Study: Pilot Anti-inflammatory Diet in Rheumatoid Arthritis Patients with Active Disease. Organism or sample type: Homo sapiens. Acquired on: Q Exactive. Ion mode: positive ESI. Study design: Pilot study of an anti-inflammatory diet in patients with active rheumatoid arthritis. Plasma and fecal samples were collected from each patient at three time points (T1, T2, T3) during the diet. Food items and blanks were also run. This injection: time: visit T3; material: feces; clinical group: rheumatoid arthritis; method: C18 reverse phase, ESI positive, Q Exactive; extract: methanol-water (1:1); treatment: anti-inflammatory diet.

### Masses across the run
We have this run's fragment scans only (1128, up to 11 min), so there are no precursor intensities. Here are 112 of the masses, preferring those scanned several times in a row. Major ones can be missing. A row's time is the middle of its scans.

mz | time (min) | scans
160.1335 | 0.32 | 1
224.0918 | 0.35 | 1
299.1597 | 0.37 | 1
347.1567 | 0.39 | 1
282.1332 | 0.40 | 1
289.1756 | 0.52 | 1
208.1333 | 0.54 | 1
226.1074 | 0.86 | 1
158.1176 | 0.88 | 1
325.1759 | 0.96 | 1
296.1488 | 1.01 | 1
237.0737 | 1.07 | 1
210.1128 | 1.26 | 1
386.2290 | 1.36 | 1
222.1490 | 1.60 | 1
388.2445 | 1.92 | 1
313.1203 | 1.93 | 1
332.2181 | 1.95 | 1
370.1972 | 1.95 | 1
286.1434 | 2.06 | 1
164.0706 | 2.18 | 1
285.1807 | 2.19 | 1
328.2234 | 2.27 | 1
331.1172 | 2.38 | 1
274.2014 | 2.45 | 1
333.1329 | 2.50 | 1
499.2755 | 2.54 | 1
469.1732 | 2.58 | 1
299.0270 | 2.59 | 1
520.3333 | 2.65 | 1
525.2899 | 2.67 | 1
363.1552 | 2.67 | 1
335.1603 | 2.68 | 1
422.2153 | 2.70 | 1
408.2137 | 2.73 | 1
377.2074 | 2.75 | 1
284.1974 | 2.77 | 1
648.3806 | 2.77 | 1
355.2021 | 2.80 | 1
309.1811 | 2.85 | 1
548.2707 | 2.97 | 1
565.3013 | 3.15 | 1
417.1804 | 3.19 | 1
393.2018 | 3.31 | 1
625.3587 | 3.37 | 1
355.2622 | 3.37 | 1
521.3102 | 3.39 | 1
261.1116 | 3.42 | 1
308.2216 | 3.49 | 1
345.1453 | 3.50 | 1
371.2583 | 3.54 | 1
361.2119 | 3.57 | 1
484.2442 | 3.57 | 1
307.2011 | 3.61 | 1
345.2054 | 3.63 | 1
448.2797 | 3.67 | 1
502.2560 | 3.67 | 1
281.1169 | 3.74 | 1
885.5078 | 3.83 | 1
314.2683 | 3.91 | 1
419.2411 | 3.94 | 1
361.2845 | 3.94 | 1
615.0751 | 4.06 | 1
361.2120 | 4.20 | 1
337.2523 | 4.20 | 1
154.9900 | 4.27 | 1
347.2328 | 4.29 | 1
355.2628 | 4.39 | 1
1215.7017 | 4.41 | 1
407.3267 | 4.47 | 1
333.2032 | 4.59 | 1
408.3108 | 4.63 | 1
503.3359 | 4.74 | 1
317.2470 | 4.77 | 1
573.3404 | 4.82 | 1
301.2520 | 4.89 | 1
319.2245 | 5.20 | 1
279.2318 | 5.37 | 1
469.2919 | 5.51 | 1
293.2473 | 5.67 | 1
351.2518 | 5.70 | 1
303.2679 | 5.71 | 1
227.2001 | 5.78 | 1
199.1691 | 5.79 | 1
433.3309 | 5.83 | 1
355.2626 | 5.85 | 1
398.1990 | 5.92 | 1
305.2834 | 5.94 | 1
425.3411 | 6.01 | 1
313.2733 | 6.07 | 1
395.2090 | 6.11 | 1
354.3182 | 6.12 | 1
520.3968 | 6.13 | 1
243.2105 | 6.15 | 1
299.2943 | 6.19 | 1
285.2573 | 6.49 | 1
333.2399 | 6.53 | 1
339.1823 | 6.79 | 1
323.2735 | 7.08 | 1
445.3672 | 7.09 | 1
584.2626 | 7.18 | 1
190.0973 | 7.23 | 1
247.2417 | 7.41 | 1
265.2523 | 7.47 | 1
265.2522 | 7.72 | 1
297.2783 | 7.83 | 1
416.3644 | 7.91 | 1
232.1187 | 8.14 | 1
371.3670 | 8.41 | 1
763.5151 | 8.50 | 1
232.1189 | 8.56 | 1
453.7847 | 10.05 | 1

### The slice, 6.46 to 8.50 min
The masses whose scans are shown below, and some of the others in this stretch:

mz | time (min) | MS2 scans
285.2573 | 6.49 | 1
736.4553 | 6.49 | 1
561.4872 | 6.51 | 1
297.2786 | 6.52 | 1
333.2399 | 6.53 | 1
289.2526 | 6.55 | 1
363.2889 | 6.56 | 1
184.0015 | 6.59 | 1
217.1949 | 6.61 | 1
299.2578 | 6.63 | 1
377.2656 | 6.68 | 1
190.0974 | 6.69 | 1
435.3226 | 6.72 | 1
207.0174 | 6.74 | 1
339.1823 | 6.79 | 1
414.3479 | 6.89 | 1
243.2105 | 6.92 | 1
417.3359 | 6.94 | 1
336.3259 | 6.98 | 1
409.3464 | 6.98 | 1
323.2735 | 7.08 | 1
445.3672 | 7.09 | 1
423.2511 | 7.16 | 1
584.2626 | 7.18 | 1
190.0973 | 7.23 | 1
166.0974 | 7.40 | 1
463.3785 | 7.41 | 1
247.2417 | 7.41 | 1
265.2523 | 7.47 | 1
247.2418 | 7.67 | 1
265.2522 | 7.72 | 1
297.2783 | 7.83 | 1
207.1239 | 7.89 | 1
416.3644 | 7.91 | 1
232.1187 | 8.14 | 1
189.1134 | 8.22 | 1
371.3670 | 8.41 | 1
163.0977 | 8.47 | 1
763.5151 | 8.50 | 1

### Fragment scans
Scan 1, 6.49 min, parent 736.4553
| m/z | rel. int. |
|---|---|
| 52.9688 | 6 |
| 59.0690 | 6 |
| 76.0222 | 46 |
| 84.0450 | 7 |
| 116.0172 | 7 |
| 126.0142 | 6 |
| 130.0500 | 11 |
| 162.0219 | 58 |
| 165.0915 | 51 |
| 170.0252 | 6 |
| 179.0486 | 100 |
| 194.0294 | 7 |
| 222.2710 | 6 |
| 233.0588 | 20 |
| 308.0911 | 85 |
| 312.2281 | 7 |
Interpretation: The ion is C39H66N3O8S+. Confidence 0.96.
Annotated peaks:
- m/z 76.0222 C2H6NS+
- m/z 84.0450 C4H6NO+
- m/z 116.0172 C4H6NOS+
- m/z 130.0500 C5H8NO3+
- m/z 162.0219 C5H8NO3S+
- m/z 165.0915 C10H13O2+
- m/z 194.0294 C5H8NO7+
- m/z 308.0911 C10H18N3O6S+
- m/z 312.2281 C16H30N3O3+

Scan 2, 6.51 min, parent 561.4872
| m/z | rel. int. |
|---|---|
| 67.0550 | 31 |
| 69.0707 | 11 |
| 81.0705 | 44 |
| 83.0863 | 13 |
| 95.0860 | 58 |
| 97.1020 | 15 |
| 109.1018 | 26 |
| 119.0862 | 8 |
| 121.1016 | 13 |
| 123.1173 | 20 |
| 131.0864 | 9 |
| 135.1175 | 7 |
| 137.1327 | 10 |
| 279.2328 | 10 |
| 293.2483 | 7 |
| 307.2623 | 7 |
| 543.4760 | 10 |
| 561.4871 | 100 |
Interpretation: The ion is C36H65O4+. Confidence 1.00.
Annotated peaks:
- m/z 67.0550 C5H7+
- m/z 69.0707 C5H9+
- m/z 81.0705 C6H9+
- m/z 83.0863 C6H11+
- m/z 95.0860 C7H11+
- m/z 97.1020 C7H13+
- m/z 109.1018 C8H13+
- m/z 119.0862 C9H11+
- m/z 121.1016 C9H13+
- m/z 123.1173 C9H15+
- m/z 131.0864 C10H11+
- m/z 135.1175 C10H15+
- m/z 137.1327 C10H17+
- m/z 279.2328 C18H31O2+
- m/z 293.2483 C19H33O2+
- m/z 561.4871 C36H65O4+ (precursor)
Ranked candidates for C36H66O5 [M+H-H2O]+:
- 4% CCCCCCC(O)CC=CCCCCCCCC(=O)OC(=O)CCCCCCCC=CCC(O)CCCCCC
- 4% CCCCCC=CCC(CCCCCCCCC(=O)O)OC(CC=CCCCCC)CCCCCCCCC(=O)O
- 4% CCCCCCC(CC=CCCCCCCCC(=O)O)OC(CC=CCCCCCCCC(=O)O)CCCCCC
- 3% CCCCCCC(O)CC=CCCCCCCCC(=O)OC(CC=CCCCCCCCC(=O)O)CCCCCC
- 85% other

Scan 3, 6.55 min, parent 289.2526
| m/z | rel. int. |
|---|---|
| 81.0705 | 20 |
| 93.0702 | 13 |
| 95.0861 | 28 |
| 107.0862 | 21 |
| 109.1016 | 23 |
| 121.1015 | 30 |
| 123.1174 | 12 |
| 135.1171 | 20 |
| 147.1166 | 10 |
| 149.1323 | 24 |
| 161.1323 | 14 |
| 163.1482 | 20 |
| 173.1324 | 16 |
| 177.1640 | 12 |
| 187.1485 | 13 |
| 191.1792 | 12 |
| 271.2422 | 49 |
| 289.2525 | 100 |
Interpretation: The ion is C20H33O+. Confidence 1.00.
Annotated peaks:
- m/z 81.0705 C6H9+
- m/z 93.0702 C7H9+
- m/z 95.0861 C7H11+
- m/z 107.0862 C8H11+
- m/z 109.1016 C8H13+
- m/z 121.1015 C9H13+
- m/z 123.1174 C9H15+
- m/z 135.1171 C10H15+
- m/z 147.1166 C11H15+
- m/z 149.1323 C11H17+
- m/z 161.1323 C12H17+
- m/z 163.1482 C12H19+
- m/z 173.1324 C13H17+
- m/z 177.1640 C13H21+
- m/z 187.1485 C14H19+
- m/z 191.1792 C14H23+ loss of C6H10O
- m/z 271.2422 C20H31+ loss of H2O
- m/z 289.2525 C20H33O+ (precursor)

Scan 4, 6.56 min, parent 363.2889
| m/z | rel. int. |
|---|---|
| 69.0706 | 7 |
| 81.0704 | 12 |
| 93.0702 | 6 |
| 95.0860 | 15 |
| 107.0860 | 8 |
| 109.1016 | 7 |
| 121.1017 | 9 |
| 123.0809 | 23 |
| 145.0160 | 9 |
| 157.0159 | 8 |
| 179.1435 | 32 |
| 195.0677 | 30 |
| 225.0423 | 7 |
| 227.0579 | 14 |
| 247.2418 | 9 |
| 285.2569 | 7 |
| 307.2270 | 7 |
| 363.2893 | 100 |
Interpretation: The ion is C23H39O3+. Confidence 0.92.
Annotated peaks:
- m/z 69.0706 C5H9+
- m/z 81.0704 C6H9+
- m/z 93.0702 C7H9+
- m/z 95.0860 C7H11+
- m/z 107.0860 C8H11+
- m/z 109.1016 C8H13+
- m/z 121.1017 C9H13+
- m/z 123.0809 C8H11O+
- m/z 179.1435 C12H19O+
- m/z 247.2418 C18H31+
- m/z 307.2270 C19H31O3+ loss of C4H8
- m/z 363.2893 C23H39O3+ (precursor)
Ranked candidates for C23H38O3 [M+H]+:
- 7% CC(=O)OC1CCC2C3CCC4C(C)(C)C(O)CCC4(C)C3CCC12C
- 4% CCC1(O)CCC2C3CCC4CC(OC(C)=O)CCC4(C)C3CCC21C
- 3% CC(=O)OC1CCC2(C)C(CCC3C2CCC2(C)C(C(C)O)CCC32)C1
- 86% other

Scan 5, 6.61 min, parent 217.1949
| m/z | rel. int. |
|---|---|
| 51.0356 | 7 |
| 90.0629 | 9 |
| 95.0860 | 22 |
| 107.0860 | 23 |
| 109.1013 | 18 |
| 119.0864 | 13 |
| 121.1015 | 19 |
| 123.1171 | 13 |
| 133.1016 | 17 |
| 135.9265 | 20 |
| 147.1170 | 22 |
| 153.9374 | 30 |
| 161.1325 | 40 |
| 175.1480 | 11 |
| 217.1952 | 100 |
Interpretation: The ion is C16H25+. Confidence 1.00.
Annotated peaks:
- m/z 95.0860 C7H11+
- m/z 107.0860 C8H11+
- m/z 109.1013 C8H13+
- m/z 119.0864 C9H11+ loss of C7H14
- m/z 121.1015 C9H13+ loss of C7H12
- m/z 123.1171 C9H15+ loss of C7H10
- m/z 133.1016 C10H13+ loss of C6H12
- m/z 147.1170 C11H15+ loss of C5H10
- m/z 161.1325 C12H17+ loss of C4H8
- m/z 175.1480 C13H19+ loss of C3H6
- m/z 217.1952 C16H25+ (precursor)

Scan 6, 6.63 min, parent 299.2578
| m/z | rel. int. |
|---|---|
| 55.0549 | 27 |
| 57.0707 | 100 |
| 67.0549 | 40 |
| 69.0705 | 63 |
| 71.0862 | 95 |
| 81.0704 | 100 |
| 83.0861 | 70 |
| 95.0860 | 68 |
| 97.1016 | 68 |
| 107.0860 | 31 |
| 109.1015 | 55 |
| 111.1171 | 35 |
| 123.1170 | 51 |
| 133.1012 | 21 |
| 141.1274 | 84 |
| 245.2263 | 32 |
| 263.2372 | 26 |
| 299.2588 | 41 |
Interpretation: The ion is C18H35O3+. Confidence 1.00. Class: Fatty Acyls.
Annotated peaks:
- m/z 55.0549 C4H7+
- m/z 57.0707 C4H9+
- m/z 67.0549 C5H7+
- m/z 69.0705 C5H9+
- m/z 71.0862 C5H11+
- m/z 81.0704 C6H9+
- m/z 83.0861 C6H11+
- m/z 95.0860 C7H11+
- m/z 97.1016 C7H13+
- m/z 107.0860 C8H11+
- m/z 109.1015 C8H13+
- m/z 111.1171 C8H15+
- m/z 123.1170 C9H15+
- m/z 133.1012 C10H13+
- m/z 141.1274 C9H17O+
- m/z 245.2263 C18H29+ loss of 3 H2O
- m/z 263.2372 C18H31O+ loss of 2 H2O
- m/z 299.2588 C18H35O3+ (precursor)

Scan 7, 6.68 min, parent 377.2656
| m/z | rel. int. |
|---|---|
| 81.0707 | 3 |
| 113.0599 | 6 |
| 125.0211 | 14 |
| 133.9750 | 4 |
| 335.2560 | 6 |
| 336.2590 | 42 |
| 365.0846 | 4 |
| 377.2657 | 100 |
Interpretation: Losses from the precursor: C2H2O to 335.2560. Small ions: 113.0599 C6H9O2+.

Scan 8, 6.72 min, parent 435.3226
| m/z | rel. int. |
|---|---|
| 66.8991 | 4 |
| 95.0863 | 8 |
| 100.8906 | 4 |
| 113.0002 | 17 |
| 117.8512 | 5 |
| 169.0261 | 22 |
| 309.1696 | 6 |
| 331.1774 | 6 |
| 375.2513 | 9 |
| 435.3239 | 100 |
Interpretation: [M+H]+ of C23H47O5P; a weak lead is [(1S,2R)-2-hexadecoxycyclohexyl] methyl hydrogen phosphate, CCCCCCCCCCCCCCCCOC1CCCCC1OP(=O)(O)OC or something close to it. This scan alone may not settle the call. Confidence 0.58.
Annotated peaks:
- m/z 95.0863 C7H11+
- m/z 113.0002 CH6O4P+
- m/z 169.0261 C4H10O5P+
- m/z 435.3239 C23H48O5P+ (precursor)

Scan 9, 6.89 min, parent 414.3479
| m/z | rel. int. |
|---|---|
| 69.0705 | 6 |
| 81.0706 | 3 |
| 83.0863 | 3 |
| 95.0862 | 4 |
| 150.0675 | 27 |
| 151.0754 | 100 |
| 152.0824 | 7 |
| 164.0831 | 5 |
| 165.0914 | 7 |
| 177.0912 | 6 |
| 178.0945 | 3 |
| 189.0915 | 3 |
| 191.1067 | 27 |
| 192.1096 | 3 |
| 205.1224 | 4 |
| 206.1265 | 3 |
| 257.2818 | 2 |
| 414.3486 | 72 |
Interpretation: Small ions: 165.0914 C10H13O2+, 152.0824 C7H10N3O+, 69.0705 C5H9+.

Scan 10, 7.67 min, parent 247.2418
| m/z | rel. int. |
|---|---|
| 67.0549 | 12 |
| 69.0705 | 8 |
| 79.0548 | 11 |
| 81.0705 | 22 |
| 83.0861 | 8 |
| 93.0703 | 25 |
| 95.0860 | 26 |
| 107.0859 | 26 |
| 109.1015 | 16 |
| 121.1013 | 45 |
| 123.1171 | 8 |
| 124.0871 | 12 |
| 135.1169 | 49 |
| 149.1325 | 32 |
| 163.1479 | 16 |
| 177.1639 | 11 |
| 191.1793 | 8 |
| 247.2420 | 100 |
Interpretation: The ion is C18H31+. Confidence 1.00.
Annotated peaks:
- m/z 67.0549 C5H7+
- m/z 69.0705 C5H9+
- m/z 79.0548 C6H7+
- m/z 81.0705 C6H9+
- m/z 83.0861 C6H11+
- m/z 93.0703 C7H9+
- m/z 95.0860 C7H11+
- m/z 107.0859 C8H11+
- m/z 109.1015 C8H13+
- m/z 121.1013 C9H13+
- m/z 123.1171 C9H15+
- m/z 135.1169 C10H15+
- m/z 149.1325 C11H17+ loss of C7H14
- m/z 163.1479 C12H19+ loss of C6H12
- m/z 177.1639 C13H21+ loss of C5H10
- m/z 191.1793 C14H23+ loss of C4H8
- m/z 247.2420 C18H31+ (precursor)

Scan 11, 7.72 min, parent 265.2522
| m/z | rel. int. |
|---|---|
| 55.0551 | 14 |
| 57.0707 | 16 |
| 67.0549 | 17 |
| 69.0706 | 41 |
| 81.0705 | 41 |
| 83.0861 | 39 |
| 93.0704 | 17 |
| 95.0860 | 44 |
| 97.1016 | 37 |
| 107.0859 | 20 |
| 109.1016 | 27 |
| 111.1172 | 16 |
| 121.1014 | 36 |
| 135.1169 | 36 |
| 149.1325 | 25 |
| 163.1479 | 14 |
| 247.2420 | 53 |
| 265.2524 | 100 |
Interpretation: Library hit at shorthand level: FA 18:1 | C18H34O2 | [M+H-H2O]+.
Annotated peaks:
- m/z 55.0551 C4H7+
- m/z 57.0707 C4H9+
- m/z 67.0549 C5H7+
- m/z 69.0706 C5H9+
- m/z 81.0705 C6H9+
- m/z 83.0861 C6H11+
- m/z 93.0704 C7H9+
- m/z 95.0860 C7H11+
- m/z 97.1016 C7H13+
- m/z 107.0859 C8H11+
- m/z 109.1016 C8H13+
- m/z 111.1172 C8H15+
- m/z 121.1014 C9H13+
- m/z 135.1169 C10H15+
- m/z 149.1325 C11H17+
- m/z 163.1479 C12H19+
- m/z 247.2420 C18H31+ loss of H2O
- m/z 265.2524 C18H33O+ (precursor)

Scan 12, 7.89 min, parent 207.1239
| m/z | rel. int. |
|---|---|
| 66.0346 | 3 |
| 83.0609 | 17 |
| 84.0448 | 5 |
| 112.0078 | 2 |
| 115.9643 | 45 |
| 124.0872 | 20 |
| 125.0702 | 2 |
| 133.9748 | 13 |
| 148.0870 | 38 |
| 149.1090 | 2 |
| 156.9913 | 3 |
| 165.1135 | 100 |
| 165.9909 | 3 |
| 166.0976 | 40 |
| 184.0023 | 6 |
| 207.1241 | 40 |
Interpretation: The ion is C10H15N4O+. Confidence 0.95.
Annotated peaks:
- m/z 83.0609 C4H7N2+
- m/z 84.0448 C4H6NO+
- m/z 124.0872 C6H10N3+ loss of C4H5NO
- m/z 148.0870 C8H10N3+ loss of C2H5NO
- m/z 165.1135 C8H13N4+ loss of C2H2O
- m/z 166.0976 C8H12N3O+ loss of C2H3N
- m/z 207.1241 C10H15N4O+ (precursor)

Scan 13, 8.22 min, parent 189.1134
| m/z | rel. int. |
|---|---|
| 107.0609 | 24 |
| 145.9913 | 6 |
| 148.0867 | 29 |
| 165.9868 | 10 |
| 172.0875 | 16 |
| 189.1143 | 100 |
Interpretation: The ion is C10H13N4+. Confidence 0.97.
Annotated peaks:
- m/z 107.0609 C6H7N2+ loss of C4H6N2
- m/z 148.0867 C8H10N3+ loss of C2H3N
- m/z 172.0875 C10H10N3+ loss of NH3
- m/z 189.1143 C10H13N4+ (precursor)

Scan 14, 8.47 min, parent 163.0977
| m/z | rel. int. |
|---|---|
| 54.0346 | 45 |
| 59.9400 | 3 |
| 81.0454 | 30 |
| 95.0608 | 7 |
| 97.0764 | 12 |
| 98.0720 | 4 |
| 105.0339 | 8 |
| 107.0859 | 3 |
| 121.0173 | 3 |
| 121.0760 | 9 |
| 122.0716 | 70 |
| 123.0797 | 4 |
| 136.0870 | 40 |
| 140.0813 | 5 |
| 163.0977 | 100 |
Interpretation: The ion is C8H11N4+. Confidence 1.00.
Annotated peaks:
- m/z 54.0346 C3H4N+
- m/z 81.0454 C4H5N2+ loss of C4H6N2
- m/z 95.0608 C5H7N2+ loss of C3H4N2
- m/z 97.0764 C5H9N2+ loss of C3H2N2
- m/z 98.0720 C4H8N3+ loss of C4H3N
- m/z 121.0760 C7H9N2+ loss of CH2N2
- m/z 122.0716 C6H8N3+ loss of C2H3N
- m/z 136.0870 C7H10N3+ loss of HCN
- m/z 163.0977 C8H11N4+ (precursor)

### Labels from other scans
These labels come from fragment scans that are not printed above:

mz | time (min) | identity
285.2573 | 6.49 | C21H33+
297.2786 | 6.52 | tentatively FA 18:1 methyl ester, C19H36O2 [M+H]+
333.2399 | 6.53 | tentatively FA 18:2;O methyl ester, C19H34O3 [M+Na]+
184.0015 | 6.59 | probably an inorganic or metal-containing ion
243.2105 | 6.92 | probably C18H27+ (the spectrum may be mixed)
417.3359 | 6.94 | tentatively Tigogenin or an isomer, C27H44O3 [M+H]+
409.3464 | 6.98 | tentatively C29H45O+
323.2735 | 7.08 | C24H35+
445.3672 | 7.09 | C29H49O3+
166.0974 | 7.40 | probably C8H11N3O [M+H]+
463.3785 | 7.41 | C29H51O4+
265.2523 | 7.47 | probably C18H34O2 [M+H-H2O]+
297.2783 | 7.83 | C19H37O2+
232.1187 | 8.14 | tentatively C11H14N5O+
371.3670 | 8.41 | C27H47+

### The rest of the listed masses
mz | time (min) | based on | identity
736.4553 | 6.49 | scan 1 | C39H66N3O8S+
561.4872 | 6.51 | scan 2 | C36H65O4+
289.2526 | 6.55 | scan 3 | C20H33O+
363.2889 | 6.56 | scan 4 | C23H39O3+
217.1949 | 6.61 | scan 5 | C16H25+
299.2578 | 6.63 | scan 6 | C18H35O3+
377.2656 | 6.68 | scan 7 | unknown
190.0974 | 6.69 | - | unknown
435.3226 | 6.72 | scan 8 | tentatively [(1S,2R)-2-hexadecoxycyclohexyl] methyl hydrogen phosphate or an isomer, C23H47O5P [M+H]+
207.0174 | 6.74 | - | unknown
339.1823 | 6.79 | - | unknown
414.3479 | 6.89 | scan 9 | unknown
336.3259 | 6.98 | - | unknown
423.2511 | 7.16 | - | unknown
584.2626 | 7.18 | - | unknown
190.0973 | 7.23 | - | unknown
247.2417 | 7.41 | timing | probably [M+H-2H2O]+ of the molecule that gives 265.2523 (C18H34O2)
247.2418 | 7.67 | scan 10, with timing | probably [M+H-2H2O]+ of the molecule that gives 265.2522 (putatively FA 18:1)
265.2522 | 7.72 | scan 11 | putatively FA 18:1, C18H34O2 [M+H-H2O]+
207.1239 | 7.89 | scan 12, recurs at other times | C10H15N4O+ (perhaps background, or a peak's tail)
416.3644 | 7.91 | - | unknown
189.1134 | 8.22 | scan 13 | C10H13N4+
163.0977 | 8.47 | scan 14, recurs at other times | C8H11N4+ (perhaps background, or a peak's tail)
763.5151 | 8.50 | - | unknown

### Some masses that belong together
- At 7.47 min, 2 masses probably come from one molecule, C18H34O2: 265.2523 [M+H-H2O]+ and 247.2417 [M+H-2H2O]+.
- At 7.72 min, 2 masses probably come from one molecule, putatively FA 18:1 (C18H34O2): 265.2522 [M+H-H2O]+ and 247.2418 [M+H-2H2O]+.